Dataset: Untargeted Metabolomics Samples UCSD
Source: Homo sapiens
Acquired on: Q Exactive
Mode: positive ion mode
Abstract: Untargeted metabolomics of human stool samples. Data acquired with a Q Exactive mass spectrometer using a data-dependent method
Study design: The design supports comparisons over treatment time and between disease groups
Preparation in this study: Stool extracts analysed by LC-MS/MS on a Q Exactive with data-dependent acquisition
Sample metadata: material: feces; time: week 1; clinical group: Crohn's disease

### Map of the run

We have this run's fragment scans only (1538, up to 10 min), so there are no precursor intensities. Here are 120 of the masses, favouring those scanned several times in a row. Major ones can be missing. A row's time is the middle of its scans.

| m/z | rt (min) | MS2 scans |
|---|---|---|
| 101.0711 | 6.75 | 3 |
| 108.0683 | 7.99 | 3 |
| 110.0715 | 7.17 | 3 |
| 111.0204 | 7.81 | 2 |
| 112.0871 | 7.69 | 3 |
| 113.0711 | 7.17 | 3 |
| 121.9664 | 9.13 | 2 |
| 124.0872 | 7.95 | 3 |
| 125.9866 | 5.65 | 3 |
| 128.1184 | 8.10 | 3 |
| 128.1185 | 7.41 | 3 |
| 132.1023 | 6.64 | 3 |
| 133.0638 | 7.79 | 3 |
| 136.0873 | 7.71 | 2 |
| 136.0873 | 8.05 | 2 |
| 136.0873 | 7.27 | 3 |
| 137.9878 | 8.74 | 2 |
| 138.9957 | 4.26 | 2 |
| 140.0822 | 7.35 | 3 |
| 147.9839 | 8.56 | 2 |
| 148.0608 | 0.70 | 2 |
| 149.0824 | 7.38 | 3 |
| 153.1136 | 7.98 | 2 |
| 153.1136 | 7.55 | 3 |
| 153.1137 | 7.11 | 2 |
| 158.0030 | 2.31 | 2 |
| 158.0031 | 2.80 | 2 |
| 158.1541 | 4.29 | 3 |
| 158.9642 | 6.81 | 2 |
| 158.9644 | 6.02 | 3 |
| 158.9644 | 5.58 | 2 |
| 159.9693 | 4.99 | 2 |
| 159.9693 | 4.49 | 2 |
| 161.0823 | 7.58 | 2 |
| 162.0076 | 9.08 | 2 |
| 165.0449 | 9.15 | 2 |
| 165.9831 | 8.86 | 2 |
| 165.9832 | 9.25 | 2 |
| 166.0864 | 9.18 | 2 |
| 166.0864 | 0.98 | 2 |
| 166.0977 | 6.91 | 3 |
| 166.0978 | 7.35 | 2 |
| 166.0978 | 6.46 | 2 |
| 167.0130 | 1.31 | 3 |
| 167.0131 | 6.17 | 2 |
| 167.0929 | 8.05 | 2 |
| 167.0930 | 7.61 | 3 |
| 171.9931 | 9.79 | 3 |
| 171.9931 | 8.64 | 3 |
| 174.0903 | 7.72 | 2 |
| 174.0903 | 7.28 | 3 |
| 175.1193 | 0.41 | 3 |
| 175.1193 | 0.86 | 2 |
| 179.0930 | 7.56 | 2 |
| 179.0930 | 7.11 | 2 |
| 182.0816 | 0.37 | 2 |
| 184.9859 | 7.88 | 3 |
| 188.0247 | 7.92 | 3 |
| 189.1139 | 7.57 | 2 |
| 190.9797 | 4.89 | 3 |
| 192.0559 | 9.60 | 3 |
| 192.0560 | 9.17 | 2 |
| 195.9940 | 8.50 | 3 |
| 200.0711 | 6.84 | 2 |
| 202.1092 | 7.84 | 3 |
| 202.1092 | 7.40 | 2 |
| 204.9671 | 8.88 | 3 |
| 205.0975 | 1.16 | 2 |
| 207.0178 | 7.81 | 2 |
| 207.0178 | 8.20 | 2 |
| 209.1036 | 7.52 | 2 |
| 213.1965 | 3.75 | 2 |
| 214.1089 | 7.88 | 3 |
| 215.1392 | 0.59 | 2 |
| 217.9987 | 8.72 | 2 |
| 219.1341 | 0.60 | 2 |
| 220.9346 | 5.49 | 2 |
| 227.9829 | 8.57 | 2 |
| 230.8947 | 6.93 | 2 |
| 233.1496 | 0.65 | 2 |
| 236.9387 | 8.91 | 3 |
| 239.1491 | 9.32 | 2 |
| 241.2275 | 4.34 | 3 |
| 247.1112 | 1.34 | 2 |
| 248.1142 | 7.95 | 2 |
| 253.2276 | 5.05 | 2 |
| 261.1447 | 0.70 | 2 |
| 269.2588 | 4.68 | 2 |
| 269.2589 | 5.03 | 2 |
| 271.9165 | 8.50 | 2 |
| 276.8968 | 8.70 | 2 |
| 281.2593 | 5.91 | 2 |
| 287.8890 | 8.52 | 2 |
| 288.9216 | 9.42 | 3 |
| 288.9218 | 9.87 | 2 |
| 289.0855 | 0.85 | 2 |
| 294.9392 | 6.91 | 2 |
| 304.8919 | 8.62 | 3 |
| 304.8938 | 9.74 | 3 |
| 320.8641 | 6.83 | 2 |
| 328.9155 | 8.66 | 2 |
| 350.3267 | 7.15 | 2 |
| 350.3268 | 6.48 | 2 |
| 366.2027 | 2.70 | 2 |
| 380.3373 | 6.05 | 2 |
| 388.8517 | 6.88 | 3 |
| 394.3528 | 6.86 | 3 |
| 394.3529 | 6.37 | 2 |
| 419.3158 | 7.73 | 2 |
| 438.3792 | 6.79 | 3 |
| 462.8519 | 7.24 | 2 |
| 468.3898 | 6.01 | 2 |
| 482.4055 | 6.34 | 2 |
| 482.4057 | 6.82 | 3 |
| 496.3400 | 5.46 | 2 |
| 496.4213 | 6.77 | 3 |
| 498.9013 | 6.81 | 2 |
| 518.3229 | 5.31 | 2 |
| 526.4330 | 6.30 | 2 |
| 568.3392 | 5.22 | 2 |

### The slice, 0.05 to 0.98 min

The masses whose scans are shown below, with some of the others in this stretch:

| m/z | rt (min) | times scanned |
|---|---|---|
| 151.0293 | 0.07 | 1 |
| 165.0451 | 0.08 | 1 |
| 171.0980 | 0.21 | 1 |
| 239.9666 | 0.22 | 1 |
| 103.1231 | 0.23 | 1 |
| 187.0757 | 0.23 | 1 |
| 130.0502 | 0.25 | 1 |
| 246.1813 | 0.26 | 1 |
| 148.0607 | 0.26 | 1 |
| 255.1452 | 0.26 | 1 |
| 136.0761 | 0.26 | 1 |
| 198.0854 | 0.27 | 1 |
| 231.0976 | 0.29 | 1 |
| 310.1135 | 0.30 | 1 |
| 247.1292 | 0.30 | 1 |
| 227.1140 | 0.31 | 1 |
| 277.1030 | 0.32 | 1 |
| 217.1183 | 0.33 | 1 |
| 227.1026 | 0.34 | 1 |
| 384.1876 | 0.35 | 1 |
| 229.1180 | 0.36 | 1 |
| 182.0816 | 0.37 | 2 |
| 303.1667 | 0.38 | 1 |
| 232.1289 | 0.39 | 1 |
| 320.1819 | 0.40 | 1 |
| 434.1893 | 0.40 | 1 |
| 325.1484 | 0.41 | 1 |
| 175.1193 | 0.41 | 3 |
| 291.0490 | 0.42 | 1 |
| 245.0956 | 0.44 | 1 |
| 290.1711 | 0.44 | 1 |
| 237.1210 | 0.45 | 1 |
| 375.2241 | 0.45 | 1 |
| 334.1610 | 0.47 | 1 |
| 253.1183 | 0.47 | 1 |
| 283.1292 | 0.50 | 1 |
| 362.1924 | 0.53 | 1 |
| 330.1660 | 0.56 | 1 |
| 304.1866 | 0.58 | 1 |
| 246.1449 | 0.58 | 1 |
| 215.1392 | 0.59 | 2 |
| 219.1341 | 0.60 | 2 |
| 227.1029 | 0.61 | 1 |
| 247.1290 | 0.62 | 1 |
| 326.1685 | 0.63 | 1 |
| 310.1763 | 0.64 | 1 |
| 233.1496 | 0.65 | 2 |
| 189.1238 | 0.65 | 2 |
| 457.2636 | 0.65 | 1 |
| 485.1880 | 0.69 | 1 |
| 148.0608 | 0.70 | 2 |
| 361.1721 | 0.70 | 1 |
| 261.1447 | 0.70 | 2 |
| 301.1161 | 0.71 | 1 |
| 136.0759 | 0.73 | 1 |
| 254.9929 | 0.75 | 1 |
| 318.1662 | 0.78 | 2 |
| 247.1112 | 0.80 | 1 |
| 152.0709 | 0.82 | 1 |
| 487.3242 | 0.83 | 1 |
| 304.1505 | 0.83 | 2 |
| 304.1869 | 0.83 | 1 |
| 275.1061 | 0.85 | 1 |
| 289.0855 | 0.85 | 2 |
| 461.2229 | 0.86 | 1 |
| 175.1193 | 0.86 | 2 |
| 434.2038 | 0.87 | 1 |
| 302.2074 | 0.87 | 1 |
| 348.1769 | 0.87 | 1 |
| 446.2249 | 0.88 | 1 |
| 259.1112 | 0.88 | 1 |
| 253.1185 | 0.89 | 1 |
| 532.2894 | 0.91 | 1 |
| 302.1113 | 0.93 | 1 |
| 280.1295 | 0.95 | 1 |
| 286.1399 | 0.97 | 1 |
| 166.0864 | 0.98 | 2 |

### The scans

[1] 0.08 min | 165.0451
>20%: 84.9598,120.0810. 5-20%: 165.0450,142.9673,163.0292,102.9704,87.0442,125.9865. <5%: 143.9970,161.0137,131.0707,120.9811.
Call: Small ions: 87.0442 C4H7O2+.

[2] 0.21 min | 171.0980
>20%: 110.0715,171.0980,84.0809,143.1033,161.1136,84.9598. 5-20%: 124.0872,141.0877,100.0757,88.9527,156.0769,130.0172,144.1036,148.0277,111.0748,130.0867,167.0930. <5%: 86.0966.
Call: Neutral losses: CO to 143.1033, CH2O to 141.0877.

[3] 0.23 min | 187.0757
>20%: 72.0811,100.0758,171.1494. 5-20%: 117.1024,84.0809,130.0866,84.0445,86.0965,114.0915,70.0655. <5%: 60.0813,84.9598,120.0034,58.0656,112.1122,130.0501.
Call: Small ions: 114.0915 C6H12NO+, 84.0809 C5H10N+, 72.0811 C4H10N+, 70.0655 C4H8N+.

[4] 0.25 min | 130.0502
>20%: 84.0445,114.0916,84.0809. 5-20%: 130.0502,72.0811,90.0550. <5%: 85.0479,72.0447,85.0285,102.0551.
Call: Tentative composition C5H8NO3+. Confidence 0.84.
Annotated peaks: 84.0445: C4H6NO+ (loss of CH2O2); 130.0502: C5H8NO3+ precursor

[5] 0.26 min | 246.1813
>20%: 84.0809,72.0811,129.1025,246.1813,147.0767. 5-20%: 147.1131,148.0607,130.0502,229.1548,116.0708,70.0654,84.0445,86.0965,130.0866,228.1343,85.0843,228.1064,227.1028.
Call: Ion C11H24N3O3+, likely [M+H]+ of C11H23N3O3; structure open. Confidence 0.96. Class: Carboxylic acids and derivatives.
Candidates for C11H23N3O3 [M+H]+, with the chance of each: N8-succinylspermidine, NCCCNCCCCNC(=O)CCC(=O)O: 45%; none of these: 55%
Annotated peaks: 70.0654: C4H8N+; 72.0811: C4H10N+; 84.0445: C4H6NO+; 84.0809: C5H10N+; 86.0965: C5H12N+; 116.0708: C5H10NO2+; 129.1025: C6H13N2O+; 130.0502: C5H8NO3+; 130.0866: C6H12NO2+; 147.0767: C5H11N2O3+ (loss of C6H13N); 147.1131: C6H15N2O2+ (loss of C5H9NO); 229.1548: C11H21N2O3+ (loss of NH3); 246.1813: C11H24N3O3+ precursor

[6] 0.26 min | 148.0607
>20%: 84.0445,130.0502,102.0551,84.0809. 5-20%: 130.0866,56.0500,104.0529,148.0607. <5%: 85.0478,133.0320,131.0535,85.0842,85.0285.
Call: Putatively glutamic acid (C5H9NO4, [M+H]+): NC(CCC(=O)O)C(=O)O. (Organic acids and derivatives > Carboxylic acids and derivatives).
Annotated peaks: 56.0500: C3H6N+ (loss of C2H4O4); 84.0445: C4H6NO+ (loss of CH2O2 + H2O); 85.0285: C4H5O2+ (loss of CH5NO2); 102.0551: C4H8NO2+ (loss of CH2O2); 130.0502: C5H8NO3+ (loss of H2O); 148.0607: C5H10NO4+ precursor

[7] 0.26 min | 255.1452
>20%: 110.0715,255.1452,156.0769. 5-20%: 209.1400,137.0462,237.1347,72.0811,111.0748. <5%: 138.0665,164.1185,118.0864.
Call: C11H18N4O3, [M+H]+: histidyl-dl-valine or an isomer (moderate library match). CC(C)C(NC(=O)C(N)Cc1cnc[nH]1)C(=O)O. Compound class: Organic acids and derivatives > Carboxylic acids and derivatives.
Annotated peaks: 72.0811: C4H10N+; 110.0715: C5H8N3+; 138.0665: C6H8N3O+; 156.0769: C6H10N3O2+ (loss of C5H9NO); 164.1185: C9H14N3+ (loss of C2H5NO3); 209.1400: C10H17N4O+ (loss of CH2O2); 237.1347: C11H17N4O2+ (loss of H2O); 255.1452: C11H19N4O3+ precursor

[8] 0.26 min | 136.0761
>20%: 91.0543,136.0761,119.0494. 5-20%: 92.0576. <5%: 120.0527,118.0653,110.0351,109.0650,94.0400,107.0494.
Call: Ion formula C8H10NO+; adduct and structure open. Possibly formed in the source. Confidence 1.00.
Annotated peaks: 91.0543: C7H7+ (loss of CH3NO); 118.0653: C8H8N+ (loss of H2O); 119.0494: C8H7O+ (loss of NH3); 136.0761: C8H10NO+ precursor

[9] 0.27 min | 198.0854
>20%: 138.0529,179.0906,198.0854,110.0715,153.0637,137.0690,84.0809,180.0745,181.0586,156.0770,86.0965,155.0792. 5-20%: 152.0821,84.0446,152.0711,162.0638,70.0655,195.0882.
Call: Tentatively Citrulline, NC(=O)NCCCC(N)C(=O)O (C6H13N3O3, [M+Na]+). Confidence 0.56.
Candidates for C6H13N3O3 [M+Na]+, with the chance of each: Citrulline, NC(=O)NCCCC(N)C(=O)O: 56%; none of these: 44%
Annotated peaks: 70.0655: C4H8N+; 84.0446: C4H6NO+; 84.0809: C5H10N+; 86.0965: C5H12N+; 110.0715: C5H8N3+; 137.0690: C5H10N2NaO+ (loss of CH3NO2); 138.0529: C5H9NNaO2+ (loss of CH4N2O); 153.0637: C5H10N2NaO2+ (loss of CH3NO); 155.0792: C5H12N2NaO2+ (loss of HNCO); 156.0770: C6H10N3O2+; 180.0745: C6H11N3NaO2+ (loss of H2O); 181.0586: C6H10N2NaO3+ (loss of NH3); 198.0854: C6H13N3NaO3+ precursor

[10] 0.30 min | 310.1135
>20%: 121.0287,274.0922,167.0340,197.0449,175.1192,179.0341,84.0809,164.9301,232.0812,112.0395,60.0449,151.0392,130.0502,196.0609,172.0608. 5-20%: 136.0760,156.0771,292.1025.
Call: Tentatively N-acetylneuraminate, CC(=O)NC1C(O)CC(O)(C(=O)O)OC1C(O)C(O)CO (C11H19NO9, [M+H]+). Confidence 0.65. Class: Organooxygen compounds.
Candidates for C11H19NO9 [M+H]+, with the chance of each: N-acetylneuraminate, CC(=O)NC1C(O)CC(O)(C(=O)O)OC1C(O)C(O)CO: 65%; Aceneuramic acid, CC(=O)NC(C(O)CC(=O)C(=O)O)C(O)C(O)C(O)CO: 6%; none of these: 29%
Annotated peaks: 60.0449: C2H6NO+; 84.0809: C5H10N+; 112.0395: C5H6NO2+; 121.0287: C7H5O2+; 130.0502: C5H8NO3+; 136.0760: C8H10NO+; 151.0392: C8H7O3+; 167.0340: C8H7O4+; 172.0608: C7H10NO4+; 179.0341: C9H7O4+; 196.0609: C9H10NO4+; 197.0449: C9H9O5+; 232.0812: C9H14NO6+ (loss of C2H6O3); 274.0922: C11H16NO7+ (loss of 2 H2O); 292.1025: C11H18NO8+ (loss of H2O)

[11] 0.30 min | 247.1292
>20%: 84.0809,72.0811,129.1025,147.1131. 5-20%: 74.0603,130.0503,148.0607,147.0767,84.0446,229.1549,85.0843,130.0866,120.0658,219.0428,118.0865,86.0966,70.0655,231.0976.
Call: Ion C10H19N2O5+, likely [M+H]+ of C10H18N2O5; structure open. Confidence 0.97. Class: Carboxylic acids and derivatives.
Candidates for C10H18N2O5 [M+H]+, with the chance of each: H-glu-val-oh, CC(C)C(NC(=O)C(N)CCC(=O)O)C(=O)O: 6%; gamma-glutamylvaline, CC(C)C(NC(=O)CCC(N)C(=O)O)C(=O)O: 6%; none of these: 88%
Annotated peaks: 70.0655: C4H8N+; 72.0811: C4H10N+; 74.0603: C3H8NO+; 84.0446: C4H6NO+; 84.0809: C5H10N+; 86.0966: C5H12N+; 118.0865: C5H12NO2+; 120.0658: C4H10NO3+; 129.1025: C6H13N2O+; 130.0503: C5H8NO3+; 130.0866: C6H12NO2+; 147.0767: C5H11N2O3+; 147.1131: C6H15N2O2+; 148.0607: C5H10NO4+ (loss of C5H9NO); 231.0976: C9H15N2O5+ (loss of CH4)

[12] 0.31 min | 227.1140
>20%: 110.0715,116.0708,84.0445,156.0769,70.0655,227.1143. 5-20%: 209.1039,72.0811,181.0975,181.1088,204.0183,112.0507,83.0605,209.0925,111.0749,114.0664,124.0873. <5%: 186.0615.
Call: Ion C9H15N4O3+, likely [M+H]+ of C9H14N4O3; structure open. Confidence 0.94.
Candidates for C9H14N4O3 [M+H]+, with the chance of each: Alanylhistidine, CC(N)C(=O)NC(Cc1cnc[nH]1)C(=O)O: 27%; Carnosine, NCCC(=O)NC(Cc1cnc[nH]1)C(=O)O: 3%; none of these: 70%
Annotated peaks: 70.0655: C4H8N+; 72.0811: C4H10N+; 83.0605: C4H7N2+; 84.0445: C4H6NO+; 110.0715: C5H8N3+; 112.0507: C4H6N3O+; 114.0664: C4H8N3O+; 116.0708: C5H10NO2+; 124.0873: C6H10N3+; 156.0769: C6H10N3O2+ (loss of C3H5NO); 181.1088: C8H13N4O+ (loss of CH2O2); 209.1039: C9H13N4O2+ (loss of H2O); 227.1143: C9H15N4O3+ precursor

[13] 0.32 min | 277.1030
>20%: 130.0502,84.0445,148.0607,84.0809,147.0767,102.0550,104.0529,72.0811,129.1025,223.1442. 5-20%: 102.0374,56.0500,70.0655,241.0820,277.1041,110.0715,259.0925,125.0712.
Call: [M+H]+ of C10H16N2O7, probably .gamma.-Glutamyl-L-glutamic Acid, NC(CCC(=O)NC(CCC(=O)O)C(=O)O)C(=O)O. Confidence 0.80. Class: Carboxylic acids and derivatives.
Candidates for C10H16N2O7 [M+H]+, with the chance of each: .gamma.-Glutamyl-L-glutamic Acid, NC(CCC(=O)NC(CCC(=O)O)C(=O)O)C(=O)O: 80%; Glu-glu, NC(CCC(=O)O)C(=O)NC(CCC(=O)O)C(=O)O: 3%; none of these: 17%
Annotated peaks: 56.0500: C3H6N+; 70.0655: C4H8N+; 72.0811: C4H10N+; 84.0445: C4H6NO+; 84.0809: C5H10N+; 102.0550: C4H8NO2+; 125.0712: C6H9N2O+; 129.1025: C6H13N2O+; 130.0502: C5H8NO3+; 147.0767: C5H11N2O3+; 148.0607: C5H10NO4+; 241.0820: C10H13N2O5+ (loss of 2 H2O); 259.0925: C10H15N2O6+ (loss of H2O); 277.1041: C10H17N2O7+ precursor

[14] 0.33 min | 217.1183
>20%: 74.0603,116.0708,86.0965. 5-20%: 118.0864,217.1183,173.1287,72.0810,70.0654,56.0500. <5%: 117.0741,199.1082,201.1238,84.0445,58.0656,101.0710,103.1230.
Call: Level 3: C9H16N2O4 | [M+H]+ | H-thr-pro-oh or isomer | CC(O)C(N)C(=O)N1CCCC1C(=O)O. Compound class: Organic acids and derivatives / Carboxylic acids and derivatives.
Annotated peaks: 56.0500: C3H6N+; 58.0656: C3H8N+; 70.0654: C4H8N+; 72.0810: C4H10N+; 74.0603: C3H8NO+; 84.0445: C4H6NO+; 86.0965: C5H12N+; 101.0710: C4H9N2O+; 116.0708: C5H10NO2+; 199.1082: C9H15N2O3+ (loss of H2O); 217.1183: C9H17N2O4+ precursor

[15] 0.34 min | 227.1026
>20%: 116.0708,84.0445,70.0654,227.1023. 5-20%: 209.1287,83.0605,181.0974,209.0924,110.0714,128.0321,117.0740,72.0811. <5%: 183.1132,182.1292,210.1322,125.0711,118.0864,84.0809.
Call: Ion formula C10H15N2O4+; adduct and structure open. Confidence 1.00. Class: Carboxylic acids and derivatives.
Annotated peaks: 70.0654: C4H8N+; 72.0811: C4H10N+; 83.0605: C4H7N2+; 84.0445: C4H6NO+; 116.0708: C5H10NO2+; 181.0974: C9H13N2O2+ (loss of CH2O2); 183.1132: C9H15N2O2+ (loss of CO2); 209.0924: C10H13N2O3+ (loss of H2O); 227.1023: C10H15N2O4+ precursor

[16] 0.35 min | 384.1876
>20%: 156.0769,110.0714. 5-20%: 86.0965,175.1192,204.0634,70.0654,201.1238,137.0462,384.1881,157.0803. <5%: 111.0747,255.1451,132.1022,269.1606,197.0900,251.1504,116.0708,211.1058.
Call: [M+H]+ of C16H25N5O6; a weak lead is CC(C)CC(NC(=O)C(Cc1cnc[nH]1)NC(=O)C(N)CC(=O)O)C(=O)O or something close to it. Confidence 0.51. Class: Polypeptides.
Annotated peaks: 70.0654: C4H8N+; 86.0965: C5H12N+; 110.0714: C5H8N3+; 116.0708: C5H10NO2+; 132.1022: C6H14NO2+; 137.0462: C5H5N4O+; 156.0769: C6H10N3O2+; 175.1192: C6H15N4O2+; 201.1238: C9H17N2O3+; 251.1504: C12H19N4O2+; 255.1451: C11H19N4O3+; 269.1606: C12H21N4O3+; 384.1881: C16H26N5O6+ precursor

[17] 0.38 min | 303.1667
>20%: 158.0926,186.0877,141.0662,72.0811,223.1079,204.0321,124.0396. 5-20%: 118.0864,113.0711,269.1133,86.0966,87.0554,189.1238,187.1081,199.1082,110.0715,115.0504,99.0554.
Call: [M+H]+ of C12H22N4O5; a weak lead is Asn-Ala-Val, CC(NC(=O)C(N)CC(N)=O)C(=O)NC(C(=O)O)C(C)C or something close to it. Confidence 0.62.
Annotated peaks: 72.0811: C4H10N+; 86.0966: C5H12N+; 87.0554: C3H7N2O+; 99.0554: C4H7N2O+; 110.0715: C5H8N3+; 113.0711: C5H9N2O+; 115.0504: C4H7N2O2+; 118.0864: C5H12NO2+; 124.0396: C6H6NO2+; 141.0662: C6H9N2O2+; 158.0926: C6H12N3O2+; 186.0877: C7H12N3O3+; 187.1081: C8H15N2O3+; 189.1238: C8H17N2O3+; 199.1082: C9H15N2O3+; 223.1079: C11H15N2O3+

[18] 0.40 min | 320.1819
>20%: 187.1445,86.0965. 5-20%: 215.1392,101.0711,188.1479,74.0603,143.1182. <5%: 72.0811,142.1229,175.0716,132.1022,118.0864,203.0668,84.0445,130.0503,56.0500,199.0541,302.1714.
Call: Ion C13H26N3O6+, likely [M+H]+ of C13H25N3O6; structure open. Confidence 0.99. Class: Polypeptides.
Candidates for C13H25N3O6 [M+H]+, with the chance of each: Thr-Leu-Ser, CC(C)CC(NC(=O)C(N)C(C)O)C(=O)NC(CO)C(=O)O: 6%; Thr-Ile-Ser, CCC(C)C(NC(=O)C(N)C(C)O)C(=O)NC(CO)C(=O)O: 4%; none of these: 90%
Annotated peaks: 72.0811: C4H10N+; 74.0603: C3H8NO+; 86.0965: C5H12N+; 101.0711: C4H9N2O+; 142.1229: C8H16NO+; 143.1182: C7H15N2O+; 187.1445: C9H19N2O2+; 215.1392: C10H19N2O3+

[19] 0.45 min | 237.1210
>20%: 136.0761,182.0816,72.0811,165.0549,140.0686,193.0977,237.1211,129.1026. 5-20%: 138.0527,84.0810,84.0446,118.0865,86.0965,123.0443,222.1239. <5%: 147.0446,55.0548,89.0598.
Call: [M+Na]+ of C10H18N2O3; a weak lead is Valylproline, CC(C)C(N)C(=O)N1CCCC1C(=O)O or something close to it. Confidence 0.69. Class: Carboxylic acids and derivatives. Another ion of the same compound would help confirm this.
Annotated peaks: 55.0548: C4H7+; 72.0811: C4H10N+; 84.0446: C4H6NO+; 84.0810: C5H10N+; 86.0965: C5H12N+; 89.0598: C4H9O2+; 118.0865: C5H12NO2+; 123.0443: C7H7O2+; 129.1026: C6H13N2O+; 136.0761: C8H10NO+; 138.0527: C5H9NNaO2+ (loss of C5H9NO); 140.0686: C5H11NNaO2+ (loss of C5H7NO); 182.0816: C9H12NO3+; 237.1211: C10H18N2NaO3+ precursor

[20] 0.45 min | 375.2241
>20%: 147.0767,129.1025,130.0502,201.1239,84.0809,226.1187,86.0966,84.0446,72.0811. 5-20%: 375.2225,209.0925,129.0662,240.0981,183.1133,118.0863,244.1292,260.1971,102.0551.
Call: [M+H]+ of C16H30N4O6; a weak lead is Asp-Lys-Ile, CCC(C)C(NC(=O)C(CCCCN)NC(=O)C(N)CC(=O)O)C(=O)O or something close to it. Confidence 0.51.
Annotated peaks: 72.0811: C4H10N+; 84.0446: C4H6NO+; 84.0809: C5H10N+; 86.0966: C5H12N+; 102.0551: C4H8NO2+; 118.0863: C5H12NO2+; 129.0662: C5H9N2O2+; 129.1025: C6H13N2O+; 130.0502: C5H8NO3+; 147.0767: C5H11N2O3+; 183.1133: C9H15N2O2+; 201.1239: C9H17N2O3+; 226.1187: C10H16N3O3+; 244.1292: C10H18N3O4+; 260.1971: C12H26N3O3+; 375.2225: C16H31N4O6+ precursor

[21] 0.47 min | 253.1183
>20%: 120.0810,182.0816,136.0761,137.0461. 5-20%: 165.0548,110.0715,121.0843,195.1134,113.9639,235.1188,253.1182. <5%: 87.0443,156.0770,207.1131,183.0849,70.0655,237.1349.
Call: [M+H]+ of C12H16N2O4; a weak lead is H-Phe-Ser-OH, NC(Cc1ccccc1)C(=O)NC(CO)C(=O)O or something close to it. Confidence 0.52. Class: Carboxylic acids and derivatives.
Candidates for C12H16N2O4 [M+H]+, with the chance of each: H-Phe-Ser-OH, NC(Cc1ccccc1)C(=O)NC(CO)C(=O)O: 40%; CC(N)C(=O)NC(Cc1ccc(O)cc1)C(=O)O: 7%; none of these: 53%
Annotated peaks: 87.0443: C4H7O2+; 120.0810: C8H10N+; 136.0761: C8H10NO+; 165.0548: C9H9O3+ (loss of C3H8N2O); 182.0816: C9H12NO3+ (loss of C3H5NO); 195.1134: C10H15N2O2+ (loss of C2H2O2); 253.1182: C12H17N2O4+ precursor

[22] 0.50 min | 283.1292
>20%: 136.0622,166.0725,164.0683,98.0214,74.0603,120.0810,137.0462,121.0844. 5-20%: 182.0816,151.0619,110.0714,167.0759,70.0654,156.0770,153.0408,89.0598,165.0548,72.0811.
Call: Ion formula C13H19N2O5+; adduct and structure open. This scan alone may not settle the call.

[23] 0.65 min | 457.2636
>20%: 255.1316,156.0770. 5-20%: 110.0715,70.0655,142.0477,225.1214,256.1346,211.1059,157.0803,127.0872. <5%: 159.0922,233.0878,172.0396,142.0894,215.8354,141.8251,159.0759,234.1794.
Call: Small ions: 156.0770 C6H10N3O2+, 127.0872 C6H11N2O+, 110.0715 C5H8N3+, 70.0655 C4H8N+.

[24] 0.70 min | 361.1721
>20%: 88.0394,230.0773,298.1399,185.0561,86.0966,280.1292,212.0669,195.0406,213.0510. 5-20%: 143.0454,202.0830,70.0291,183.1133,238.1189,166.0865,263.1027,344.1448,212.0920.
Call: [M+H]+ of C14H24N4O7; a weak lead is Asp-Asn-Ile, CCC(C)C(NC(=O)C(CC(N)=O)NC(=O)C(N)CC(=O)O)C(=O)O or something close to it. Confidence 0.52. Class: Polypeptides.
Candidates for C14H24N4O7 [M+H]+, with the chance of each: Asp-Asn-Ile, CCC(C)C(NC(=O)C(CC(N)=O)NC(=O)C(N)CC(=O)O)C(=O)O: 41%; Asn-Asp-Ile, CCC(C)C(NC(=O)C(CC(=O)O)NC(=O)C(N)CC(N)=O)C(=O)O: 3%; Asp-Asn-Leu, CC(C)CC(NC(=O)C(CC(N)=O)NC(=O)C(N)CC(=O)O)C(=O)O: 3%; none of these: 53%
Annotated peaks: 70.0291: C3H4NO+; 86.0966: C5H12N+; 88.0394: C3H6NO2+; 143.0454: C5H7N2O3+; 166.0865: C9H12NO2+; 183.1133: C9H15N2O2+; 185.0561: C7H9N2O4+; 195.0406: C8H7N2O4+; 202.0830: C7H12N3O4+; 212.0669: C8H10N3O4+; 212.0920: C10H14NO4+; 213.0510: C8H9N2O5+; 230.0773: C8H12N3O5+; 238.1189: C11H16N3O3+; 263.1027: C13H15N2O4+; 280.1292: C13H18N3O4+; 298.1399: C13H20N3O5+ (loss of CH5NO2); 344.1448: C14H22N3O7+ (loss of NH3)

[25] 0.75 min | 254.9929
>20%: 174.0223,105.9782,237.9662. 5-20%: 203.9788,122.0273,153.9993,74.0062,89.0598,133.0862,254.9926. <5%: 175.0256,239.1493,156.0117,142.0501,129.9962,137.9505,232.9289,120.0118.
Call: Tentative composition C6H11N2O3S3+. This scan alone may not settle the call. Confidence 0.76.
Annotated peaks: 74.0062: C2H4NS+; 89.0598: C4H9O2+; 105.9782: C2H4NS2+; 122.0273: C3H8NO2S+; 153.9993: C3H8NO2S2+; 156.0117: C6H6NO2S+; 174.0223: C6H8NO3S+ (loss of H3NS2); 203.9788: C6H6NO3S2+; 237.9662: C6H8NO3S3+ (loss of NH3); 254.9926: C6H11N2O3S3+ precursor

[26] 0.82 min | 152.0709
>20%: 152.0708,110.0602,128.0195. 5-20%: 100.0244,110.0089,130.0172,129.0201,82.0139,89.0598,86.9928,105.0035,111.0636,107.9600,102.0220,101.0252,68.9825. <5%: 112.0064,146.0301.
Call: Tentatively Acetaminophen, CC(=O)Nc1ccc(O)cc1 (C8H9NO2, [M+H]+).

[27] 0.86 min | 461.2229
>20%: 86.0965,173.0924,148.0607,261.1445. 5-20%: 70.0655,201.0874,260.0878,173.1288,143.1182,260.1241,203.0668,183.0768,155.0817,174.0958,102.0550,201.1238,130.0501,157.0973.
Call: Tentative composition C19H33N4O9+. Confidence 0.68.
Candidates for C19H32N4O9 [M+H]+, with the chance of each: CC(C)CC(NC(=O)C(C)NC(=O)C(N)CCC(=O)O)C(=O)NC(CCC(=O)O)C(=O)O (in silico): 12%; none of these: 88%
Annotated peaks: 70.0655: C4H8N+; 86.0965: C5H12N+; 102.0550: C4H8NO2+; 130.0501: C5H8NO3+; 143.1182: C7H15N2O+; 148.0607: C5H10NO4+; 155.0817: C7H11N2O2+; 157.0973: C7H13N2O2+; 173.0924: C7H13N2O3+; 173.1288: C8H17N2O2+; 183.0768: C8H11N2O3+; 201.0874: C8H13N2O4+; 201.1238: C9H17N2O3+; 203.0668: C7H11N2O5+; 260.0878: C9H14N3O6+; 260.1241: C10H18N3O5+; 261.1445: C11H21N2O5+

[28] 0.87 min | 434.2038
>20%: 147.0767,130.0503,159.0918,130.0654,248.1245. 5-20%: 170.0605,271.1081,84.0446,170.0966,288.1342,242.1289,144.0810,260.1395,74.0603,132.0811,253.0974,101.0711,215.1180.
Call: [M+H]+ of C20H27N5O6; probably CC(O)C(NC(=O)C(N)Cc1c[nH]c2ccccc12)C(=O)NC(CCC(N)=O)C(=O)O or a near isomer. Confidence 0.72. Class: Polypeptides.
Annotated peaks: 74.0603: C3H8NO+; 84.0446: C4H6NO+; 101.0711: C4H9N2O+; 130.0503: C5H8NO3+; 130.0654: C9H8N+; 132.0811: C9H10N+; 144.0810: C10H10N+; 147.0767: C5H11N2O3+; 159.0918: C10H11N2+; 170.0605: C11H8NO+; 170.0966: C12H12N+; 215.1180: C13H15N2O+; 242.1289: C14H16N3O+; 248.1245: C9H18N3O5+; 253.0974: C15H13N2O2+; 260.1395: C14H18N3O2+; 271.1081: C15H15N2O3+; 288.1342: C15H18N3O3+

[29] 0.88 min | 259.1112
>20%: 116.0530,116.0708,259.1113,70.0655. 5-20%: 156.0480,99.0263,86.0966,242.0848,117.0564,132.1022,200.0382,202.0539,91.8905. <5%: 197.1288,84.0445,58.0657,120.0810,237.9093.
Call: Ion formula C11H19N2O3S+; adduct and structure open. This scan alone may not settle the call. Confidence 0.92.
Annotated peaks: 58.0657: C3H8N+; 70.0655: C4H8N+; 84.0445: C4H6NO+; 86.0966: C5H12N+; 99.0263: C5H7S+; 116.0530: C5H10NS+; 116.0708: C5H10NO2+; 120.0810: C8H10N+; 132.1022: C6H14NO2+; 156.0480: C7H10NOS+; 197.1288: C10H17N2O2+ (loss of CH2OS); 200.0382: C8H10NO3S+ (loss of C3H9N); 202.0539: C8H12NO3S+ (loss of C3H7N); 242.0848: C11H16NO3S+ (loss of NH3); 259.1113: C11H19N2O3S+ precursor

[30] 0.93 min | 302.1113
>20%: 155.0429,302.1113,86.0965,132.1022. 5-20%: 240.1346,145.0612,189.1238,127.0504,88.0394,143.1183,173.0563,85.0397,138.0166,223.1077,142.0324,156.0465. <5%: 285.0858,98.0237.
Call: [M+Na]+ of C13H17N3O4; a weak lead is Phe-Asn, NC(=O)CC(NC(=O)C(N)Cc1ccccc1)C(=O)O or something close to it. Confidence 0.51. Class: Carboxylic acids and derivatives.
Candidates for C13H17N3O4 [M+Na]+, with the chance of each: Phe-Asn, NC(=O)CC(NC(=O)C(N)Cc1ccccc1)C(=O)O: 17%; none of these: 83%
Annotated peaks: 85.0397: C3H5N2O+; 86.0965: C5H12N+; 88.0394: C3H6NO2+; 98.0237: C4H4NO2+; 127.0504: C5H7N2O2+; 132.1022: C6H14NO2+; 138.0166: C4H5NNaO3+; 143.1183: C7H15N2O+; 145.0612: C5H9N2O3+; 155.0429: C4H8N2NaO3+; 173.0563: C6H9N2O4+; 223.1077: C11H15N2O3+ (loss of C2H2NNaO); 285.0858: C13H14N2NaO4+ (loss of NH3); 302.1113: C13H17N3NaO4+ precursor

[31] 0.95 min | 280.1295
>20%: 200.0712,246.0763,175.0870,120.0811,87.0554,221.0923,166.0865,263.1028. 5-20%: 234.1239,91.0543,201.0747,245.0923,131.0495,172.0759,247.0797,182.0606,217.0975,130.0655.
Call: Comes out with scan 30, and the two masses fit one molecule, C13H17N3O4, as [M+Na]+ there and [M+H]+ here. Going by this scan only: asparaginyl-phenylalanine, C13H17N3O4, [M+H]+, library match (level 2). SMILES NC(=O)CC(N)C(=O)NC(Cc1ccccc1)C(=O)O. Compound class: Organic acids and derivatives > Carboxylic acids and derivatives.
Annotated peaks: 87.0554: C3H7N2O+; 91.0543: C7H7+ benzyl/tropylium; 120.0811: C8H10N+ phenylalanine immonium; 130.0655: C9H8N+; 131.0495: C9H7O+; 166.0865: C9H12NO2+; 172.0759: C11H10NO+; 175.0870: C10H11N2O+; 182.0606: C12H8NO+; 200.0712: C12H10NO2+; 217.0975: C12H13N2O2+ (loss of CH5NO2); 221.0923: C11H13N2O3+ (loss of C2H5NO); 234.1239: C12H16N3O2+ (loss of CH2O2); 245.0923: C13H13N2O3+ (loss of H2O + NH3); 263.1028: C13H15N2O4+ (loss of NH3)

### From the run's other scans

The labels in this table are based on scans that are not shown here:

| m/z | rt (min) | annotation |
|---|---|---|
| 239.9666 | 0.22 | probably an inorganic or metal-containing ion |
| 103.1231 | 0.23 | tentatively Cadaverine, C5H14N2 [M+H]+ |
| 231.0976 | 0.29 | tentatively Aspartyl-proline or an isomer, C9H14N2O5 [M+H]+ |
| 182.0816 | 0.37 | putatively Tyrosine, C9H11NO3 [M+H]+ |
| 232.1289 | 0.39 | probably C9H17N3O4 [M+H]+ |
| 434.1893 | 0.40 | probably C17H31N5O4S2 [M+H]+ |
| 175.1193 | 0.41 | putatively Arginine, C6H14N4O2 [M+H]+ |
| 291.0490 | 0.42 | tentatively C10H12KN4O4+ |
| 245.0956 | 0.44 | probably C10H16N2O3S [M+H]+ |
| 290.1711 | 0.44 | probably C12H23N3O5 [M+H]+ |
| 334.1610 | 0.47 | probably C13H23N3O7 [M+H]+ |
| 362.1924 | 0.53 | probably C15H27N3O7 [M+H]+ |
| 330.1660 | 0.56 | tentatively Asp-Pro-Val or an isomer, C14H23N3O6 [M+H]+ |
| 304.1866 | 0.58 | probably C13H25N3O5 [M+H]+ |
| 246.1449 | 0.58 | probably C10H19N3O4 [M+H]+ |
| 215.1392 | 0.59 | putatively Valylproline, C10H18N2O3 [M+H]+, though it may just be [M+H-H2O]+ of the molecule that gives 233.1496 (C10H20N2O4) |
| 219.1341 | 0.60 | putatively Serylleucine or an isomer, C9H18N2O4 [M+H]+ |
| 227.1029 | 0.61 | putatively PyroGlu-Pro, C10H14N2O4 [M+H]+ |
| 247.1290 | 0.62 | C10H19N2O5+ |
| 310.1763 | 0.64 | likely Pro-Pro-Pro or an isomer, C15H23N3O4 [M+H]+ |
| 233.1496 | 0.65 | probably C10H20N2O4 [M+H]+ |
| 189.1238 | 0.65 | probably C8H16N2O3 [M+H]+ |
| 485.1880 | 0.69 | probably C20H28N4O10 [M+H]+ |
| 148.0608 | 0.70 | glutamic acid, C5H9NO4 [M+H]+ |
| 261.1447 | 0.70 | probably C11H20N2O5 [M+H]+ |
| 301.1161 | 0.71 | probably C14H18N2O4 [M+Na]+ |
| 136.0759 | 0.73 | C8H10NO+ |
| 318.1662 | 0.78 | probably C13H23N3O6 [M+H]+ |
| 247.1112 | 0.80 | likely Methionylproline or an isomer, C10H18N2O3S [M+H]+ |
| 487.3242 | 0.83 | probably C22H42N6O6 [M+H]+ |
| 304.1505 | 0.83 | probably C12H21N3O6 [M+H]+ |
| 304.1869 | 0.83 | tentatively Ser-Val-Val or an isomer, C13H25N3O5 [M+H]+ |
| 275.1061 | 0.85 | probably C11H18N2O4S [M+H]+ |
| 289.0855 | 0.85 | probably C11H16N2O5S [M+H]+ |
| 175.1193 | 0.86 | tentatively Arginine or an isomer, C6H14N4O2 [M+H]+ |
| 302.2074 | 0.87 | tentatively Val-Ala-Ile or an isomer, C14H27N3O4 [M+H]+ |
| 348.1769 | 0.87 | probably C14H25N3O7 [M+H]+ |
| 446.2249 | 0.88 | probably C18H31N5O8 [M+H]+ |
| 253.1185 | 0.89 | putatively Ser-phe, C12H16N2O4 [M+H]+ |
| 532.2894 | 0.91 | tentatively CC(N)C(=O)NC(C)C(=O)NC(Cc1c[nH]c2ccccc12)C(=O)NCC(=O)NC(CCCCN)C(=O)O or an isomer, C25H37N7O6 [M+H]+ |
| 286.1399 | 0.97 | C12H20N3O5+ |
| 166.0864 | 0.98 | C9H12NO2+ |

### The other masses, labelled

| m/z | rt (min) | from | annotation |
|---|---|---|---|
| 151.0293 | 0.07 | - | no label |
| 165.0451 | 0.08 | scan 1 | no label |
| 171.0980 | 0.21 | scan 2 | no label |
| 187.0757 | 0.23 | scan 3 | no label |
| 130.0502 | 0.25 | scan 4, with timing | probably [M+H-H2O]+ of the molecule that gives 148.0607 (putatively glutamic acid) |
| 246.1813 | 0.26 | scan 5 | probably C11H23N3O3 [M+H]+ |
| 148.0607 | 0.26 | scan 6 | putatively glutamic acid, C5H9NO4 [M+H]+ |
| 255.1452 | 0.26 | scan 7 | tentatively histidyl-dl-valine or an isomer, C11H18N4O3 [M+H]+ |
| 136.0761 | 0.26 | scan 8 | C8H10NO+ |
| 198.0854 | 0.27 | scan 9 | tentatively Citrulline, C6H13N3O3 [M+Na]+ |
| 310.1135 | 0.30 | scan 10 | tentatively N-acetylneuraminate, C11H19NO9 [M+H]+ |
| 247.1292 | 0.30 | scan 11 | probably C10H18N2O5 [M+H]+ |
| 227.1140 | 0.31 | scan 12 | probably C9H14N4O3 [M+H]+ |
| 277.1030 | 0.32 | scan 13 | likely .gamma.-Glutamyl-L-glutamic Acid, C10H16N2O7 [M+H]+ |
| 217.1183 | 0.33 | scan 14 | tentatively H-thr-pro-oh or an isomer, C9H16N2O4 [M+H]+ |
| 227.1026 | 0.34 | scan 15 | C10H15N2O4+ |
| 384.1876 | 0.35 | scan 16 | tentatively CC(C)CC(NC(=O)C(Cc1cnc[nH]1)NC(=O)C(N)CC(=O)O)C(=O)O or an isomer, C16H25N5O6 [M+H]+ |
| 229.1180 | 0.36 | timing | probably [M+H-H2O]+ of the molecule that gives 247.1292 (C10H18N2O5) |
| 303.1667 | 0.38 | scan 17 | tentatively Asn-Ala-Val or an isomer, C12H22N4O5 [M+H]+ |
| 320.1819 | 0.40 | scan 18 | probably C13H25N3O6 [M+H]+ |
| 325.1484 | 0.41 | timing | probably [M+Na]+ of the molecule that gives 303.1667 (tentatively Asn-Ala-Val or an isomer) |
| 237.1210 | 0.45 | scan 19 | tentatively Valylproline or an isomer, C10H18N2O3 [M+Na]+ |
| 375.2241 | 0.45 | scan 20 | tentatively Asp-Lys-Ile or an isomer, C16H30N4O6 [M+H]+ |
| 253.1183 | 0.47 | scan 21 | tentatively H-Phe-Ser-OH or an isomer, C12H16N2O4 [M+H]+ |
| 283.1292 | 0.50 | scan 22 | probably C13H19N2O5+ |
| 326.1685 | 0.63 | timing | probably [M+Na]+ of the molecule that gives 304.1866 (C13H25N3O5) |
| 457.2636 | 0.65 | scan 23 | no label |
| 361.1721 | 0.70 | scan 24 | tentatively Asp-Asn-Ile or an isomer, C14H24N4O7 [M+H]+ |
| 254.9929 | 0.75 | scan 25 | tentatively C6H11N2O3S3+ |
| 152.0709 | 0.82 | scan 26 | tentatively Acetaminophen, C8H9NO2 [M+H]+ |
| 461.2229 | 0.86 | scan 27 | tentatively C19H33N4O9+ |
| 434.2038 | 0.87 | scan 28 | likely CC(O)C(NC(=O)C(N)Cc1c[nH]c2ccccc12)C(=O)NC(CCC(N)=O)C(=O)O or an isomer, C20H27N5O6 [M+H]+ |
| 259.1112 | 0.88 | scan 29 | probably C11H19N2O3S+ |
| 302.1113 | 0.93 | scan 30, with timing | tentatively Phe-Asn or an isomer, C13H17N3O4 [M+Na]+, though it may just be [M+Na]+ of the molecule that gives 280.1295 (putatively asparaginyl-phenylalanine) |
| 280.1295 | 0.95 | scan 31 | putatively asparaginyl-phenylalanine, C13H17N3O4 [M+H]+ |

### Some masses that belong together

- At 0.26 min, 2 masses probably come from one molecule, putatively glutamic acid (C5H9NO4): 148.0607 [M+H]+ and 130.0502 [M+H-H2O]+.
- At 0.30 min, 2 masses probably come from one molecule, C10H18N2O5: 247.1292 [M+H]+ and 229.1180 [M+H-H2O]+.
- At 0.38 min, 2 masses probably come from one molecule, tentatively Asn-Ala-Val or an isomer (C12H22N4O5): 303.1667 [M+H]+ and 325.1484 [M+Na]+.
- At 0.58 min, 2 masses probably come from one molecule, C13H25N3O5: 304.1866 [M+H]+ and 326.1685 [M+Na]+.